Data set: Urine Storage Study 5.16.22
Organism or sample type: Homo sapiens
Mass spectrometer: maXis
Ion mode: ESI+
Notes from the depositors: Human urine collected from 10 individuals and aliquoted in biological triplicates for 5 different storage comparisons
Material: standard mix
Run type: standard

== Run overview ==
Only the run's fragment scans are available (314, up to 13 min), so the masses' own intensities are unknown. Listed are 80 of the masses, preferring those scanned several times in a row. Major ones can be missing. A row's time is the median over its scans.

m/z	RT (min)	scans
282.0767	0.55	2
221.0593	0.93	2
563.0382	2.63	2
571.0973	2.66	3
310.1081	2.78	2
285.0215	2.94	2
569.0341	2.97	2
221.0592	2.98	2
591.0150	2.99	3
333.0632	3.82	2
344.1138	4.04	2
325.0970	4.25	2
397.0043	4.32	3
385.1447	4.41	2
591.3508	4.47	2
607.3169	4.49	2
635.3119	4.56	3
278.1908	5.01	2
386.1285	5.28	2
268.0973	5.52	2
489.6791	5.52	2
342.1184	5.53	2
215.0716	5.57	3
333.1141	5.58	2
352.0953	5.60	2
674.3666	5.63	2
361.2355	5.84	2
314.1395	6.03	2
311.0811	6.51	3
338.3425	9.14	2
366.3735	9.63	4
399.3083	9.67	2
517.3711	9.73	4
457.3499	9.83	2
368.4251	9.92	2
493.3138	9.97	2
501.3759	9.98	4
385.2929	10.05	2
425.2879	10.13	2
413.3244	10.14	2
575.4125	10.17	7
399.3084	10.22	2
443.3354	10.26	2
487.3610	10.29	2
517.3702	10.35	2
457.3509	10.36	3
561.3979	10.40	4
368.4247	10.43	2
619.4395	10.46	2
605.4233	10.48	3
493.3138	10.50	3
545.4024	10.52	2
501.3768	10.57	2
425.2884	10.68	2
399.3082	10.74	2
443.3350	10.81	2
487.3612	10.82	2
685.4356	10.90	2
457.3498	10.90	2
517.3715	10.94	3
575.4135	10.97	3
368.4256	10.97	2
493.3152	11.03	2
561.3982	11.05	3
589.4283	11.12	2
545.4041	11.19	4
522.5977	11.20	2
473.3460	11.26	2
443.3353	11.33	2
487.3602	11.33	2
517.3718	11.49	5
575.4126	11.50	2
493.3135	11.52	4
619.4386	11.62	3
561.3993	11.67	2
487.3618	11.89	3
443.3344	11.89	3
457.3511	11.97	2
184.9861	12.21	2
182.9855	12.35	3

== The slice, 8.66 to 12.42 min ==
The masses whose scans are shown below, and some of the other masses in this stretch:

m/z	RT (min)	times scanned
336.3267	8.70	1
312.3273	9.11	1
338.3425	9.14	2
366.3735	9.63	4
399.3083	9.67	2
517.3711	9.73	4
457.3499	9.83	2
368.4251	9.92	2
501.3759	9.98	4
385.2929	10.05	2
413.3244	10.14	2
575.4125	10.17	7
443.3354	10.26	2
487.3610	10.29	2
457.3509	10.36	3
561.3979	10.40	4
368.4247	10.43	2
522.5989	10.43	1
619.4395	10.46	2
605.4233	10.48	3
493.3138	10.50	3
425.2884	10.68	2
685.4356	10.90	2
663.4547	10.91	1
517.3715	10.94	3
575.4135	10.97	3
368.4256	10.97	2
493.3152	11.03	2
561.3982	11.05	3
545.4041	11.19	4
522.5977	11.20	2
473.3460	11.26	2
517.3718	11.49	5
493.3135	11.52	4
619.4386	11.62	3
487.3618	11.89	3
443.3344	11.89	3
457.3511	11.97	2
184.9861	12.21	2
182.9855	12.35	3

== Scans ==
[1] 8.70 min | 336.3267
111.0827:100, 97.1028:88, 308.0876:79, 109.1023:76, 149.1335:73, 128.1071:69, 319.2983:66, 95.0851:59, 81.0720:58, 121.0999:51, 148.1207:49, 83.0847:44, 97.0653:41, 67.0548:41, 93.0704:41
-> Ion formula probably C22H42NO+.
Peak assignments:
67.0548 = C5H7+
83.0847 = C6H11+
93.0704 = C7H9+
95.0851 = C7H11+
97.0653 = C6H9O+
109.1023 = C8H13+
121.0999 = C9H13+
128.1071 = C7H14NO+
319.2983 = C22H39O+ (loss of NH3)

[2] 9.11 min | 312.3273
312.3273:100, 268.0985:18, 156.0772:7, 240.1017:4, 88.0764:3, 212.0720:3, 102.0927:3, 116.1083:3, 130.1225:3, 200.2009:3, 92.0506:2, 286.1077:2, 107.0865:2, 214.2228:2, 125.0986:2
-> Ion formula C20H42NO+; adduct and structure open. A better scan would help confirm this.

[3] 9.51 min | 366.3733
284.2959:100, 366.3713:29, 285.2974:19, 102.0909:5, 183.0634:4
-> Likely N-cyclohexyloctadecanamide, CCCCCCCCCCCCCCCCCC(=O)NC1CCCCC1 or a close isomer (C24H47NO, [M+H]+). Class: Fatty Acyls.
Peak assignments:
102.0909 = C5H12NO+
284.2959 = C18H38NO+ (loss of C6H10)
366.3713 = precursor

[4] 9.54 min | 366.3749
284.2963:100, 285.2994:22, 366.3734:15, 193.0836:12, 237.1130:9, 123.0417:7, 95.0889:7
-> Likely N-cyclohexyloctadecanamide, CCCCCCCCCCCCCCCCCC(=O)NC1CCCCC1 or a close isomer (C24H47NO, [M+H]+).
Peak assignments:
284.2963 = C18H38NO+ (loss of C6H10)
366.3734 = precursor

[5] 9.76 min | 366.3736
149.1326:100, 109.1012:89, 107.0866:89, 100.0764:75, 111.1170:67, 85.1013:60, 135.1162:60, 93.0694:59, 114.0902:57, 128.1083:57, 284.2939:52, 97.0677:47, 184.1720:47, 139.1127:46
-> C24H48NO+; most likely C24H47NO as [M+H]+. No structure assigned. A better scan would help confirm this.
Peak assignments:
85.1013 = C6H13+
93.0694 = C7H9+
100.0764 = C5H10NO+
107.0866 = C8H11+
109.1012 = C8H13+
111.1170 = C8H15+
114.0902 = C6H12NO+
135.1162 = C10H15+
139.1127 = C9H15O+
149.1326 = C11H17+
284.2939 = C18H38NO+ (loss of C6H10)

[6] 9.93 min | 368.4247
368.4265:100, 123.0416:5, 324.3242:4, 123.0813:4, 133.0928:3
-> Ion formula probably C25H54N+.

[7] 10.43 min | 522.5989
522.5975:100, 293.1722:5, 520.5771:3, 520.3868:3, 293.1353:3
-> Ion formula probably C36H76N+.

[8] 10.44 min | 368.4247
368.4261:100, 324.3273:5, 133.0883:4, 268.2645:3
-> Ion formula probably C25H54N+.

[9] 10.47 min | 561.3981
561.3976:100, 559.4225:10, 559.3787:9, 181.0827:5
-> Ion formula probably C28H58NaO9+.

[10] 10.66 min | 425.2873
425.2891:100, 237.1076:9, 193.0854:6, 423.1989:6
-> Ion formula probably C22H42NaO6+.
Chance of each structure for C22H42O6 [M+Na]+:
Span 40, CCCCCCCCCCCCCCCC(=O)OCC(O)C1OCC(O)C1O (0.27)
something else (0.73)
Peak assignments:
193.0854 = C11H13O3+
237.1076 = C11H18NaO4+
425.2891 = precursor

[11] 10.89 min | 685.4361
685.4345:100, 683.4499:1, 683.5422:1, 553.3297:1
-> Ion formula probably C42H63NaO4P+. Another ion of the same compound would help confirm this.

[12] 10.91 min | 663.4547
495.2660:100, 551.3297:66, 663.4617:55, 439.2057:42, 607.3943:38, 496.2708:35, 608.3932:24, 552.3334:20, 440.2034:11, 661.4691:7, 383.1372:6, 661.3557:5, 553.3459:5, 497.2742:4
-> Level 2: Tris(2,4-di-tert-butylphenyl)phosphate | C42H63O4P | [M+H]+ | CC(C)(C)c1ccc(OP(=O)(Oc2ccc(C(C)(C)C)cc2C(C)(C)C)Oc2ccc(C(C)(C)C)cc2C(C)(C)C)c(C(C)(C)C)c1.
Peak assignments:
383.1372 = C22H24O4P+
439.2057 = C26H32O4P+
495.2660 = C30H40O4P+
551.3297 = C34H48O4P+
607.3943 = C38H56O4P+ (loss of C4H8)

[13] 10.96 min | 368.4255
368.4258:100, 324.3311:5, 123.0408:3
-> Ion formula probably C25H54N+.

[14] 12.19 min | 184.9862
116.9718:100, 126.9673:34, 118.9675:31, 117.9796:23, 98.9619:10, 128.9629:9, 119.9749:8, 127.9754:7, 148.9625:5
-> Reads as inorganic or metal-containing ion.

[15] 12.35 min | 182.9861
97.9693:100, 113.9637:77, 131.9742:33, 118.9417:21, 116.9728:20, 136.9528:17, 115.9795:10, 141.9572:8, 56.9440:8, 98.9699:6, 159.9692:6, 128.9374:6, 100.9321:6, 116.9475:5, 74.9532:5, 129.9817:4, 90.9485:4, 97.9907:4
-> Reads as inorganic or metal-containing ion.

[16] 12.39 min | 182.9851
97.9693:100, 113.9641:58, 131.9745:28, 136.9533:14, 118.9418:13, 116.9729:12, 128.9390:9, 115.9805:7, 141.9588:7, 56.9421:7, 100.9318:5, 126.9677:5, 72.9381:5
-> Reads as inorganic or metal-containing ion.

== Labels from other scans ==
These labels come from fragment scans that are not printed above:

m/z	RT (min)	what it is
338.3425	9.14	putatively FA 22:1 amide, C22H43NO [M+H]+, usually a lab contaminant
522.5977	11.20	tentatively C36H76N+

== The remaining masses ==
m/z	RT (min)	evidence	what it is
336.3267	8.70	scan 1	tentatively C22H42NO+
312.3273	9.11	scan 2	probably C20H42NO+
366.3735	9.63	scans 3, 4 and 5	likely N-cyclohexyloctadecanamide or an isomer, C24H47NO [M+H]+, usually a lab contaminant
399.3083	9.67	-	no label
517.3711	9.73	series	likely an ethoxylated polymer, one of a series with steps of C2H4O
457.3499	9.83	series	likely an ethoxylated polymer, one of a series with steps of C2H4O
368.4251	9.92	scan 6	tentatively C25H54N+
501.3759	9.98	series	likely an ethoxylated polymer, one of a series with steps of C2H4O
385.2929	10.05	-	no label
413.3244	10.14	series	likely an ethoxylated polymer, one of a series with steps of C2H4O
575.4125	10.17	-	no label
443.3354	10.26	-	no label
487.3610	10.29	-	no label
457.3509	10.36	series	likely an ethoxylated polymer, one of a series with steps of C2H4O
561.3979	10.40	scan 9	tentatively C28H58NaO9+, in a PEG-type series, so probably a contaminant
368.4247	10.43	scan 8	tentatively C25H54N+
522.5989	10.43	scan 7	tentatively C36H76N+
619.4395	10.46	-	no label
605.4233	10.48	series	likely an ethoxylated polymer, one of a series with steps of C2H4O
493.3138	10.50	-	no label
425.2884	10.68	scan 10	tentatively C22H42NaO6+
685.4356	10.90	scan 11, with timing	probably [M+Na]+ of the molecule that gives 663.4547 (putatively Tris(2,4-di-tert-butylphenyl)phosphate), usually a lab contaminant
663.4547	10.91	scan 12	putatively Tris(2,4-di-tert-butylphenyl)phosphate, C42H63O4P [M+H]+, usually a lab contaminant
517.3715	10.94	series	likely an ethoxylated polymer, one of a series with steps of C2H4O
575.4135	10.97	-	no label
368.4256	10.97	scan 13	tentatively C25H54N+
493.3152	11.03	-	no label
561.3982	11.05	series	likely an ethoxylated polymer, one of a series with steps of C2H4O
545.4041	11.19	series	likely an ethoxylated polymer, one of a series with steps of C2H4O
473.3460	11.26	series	likely an ethoxylated polymer, one of a series with steps of C2H4O
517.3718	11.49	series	likely an ethoxylated polymer, one of a series with steps of C2H4O
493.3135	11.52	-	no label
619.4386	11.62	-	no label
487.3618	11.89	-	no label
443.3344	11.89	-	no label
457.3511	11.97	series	likely an ethoxylated polymer, one of a series with steps of C2H4O
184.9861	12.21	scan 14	probably an inorganic or metal-containing ion
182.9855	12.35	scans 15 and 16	probably an inorganic or metal-containing ion

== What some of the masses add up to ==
- At 10.91 min, 2 masses probably come from one molecule, putatively Tris(2,4-di-tert-butylphenyl)phosphate (C42H63O4P), usually a lab contaminant: 663.4547 [M+H]+ and 685.4356 [M+Na]+.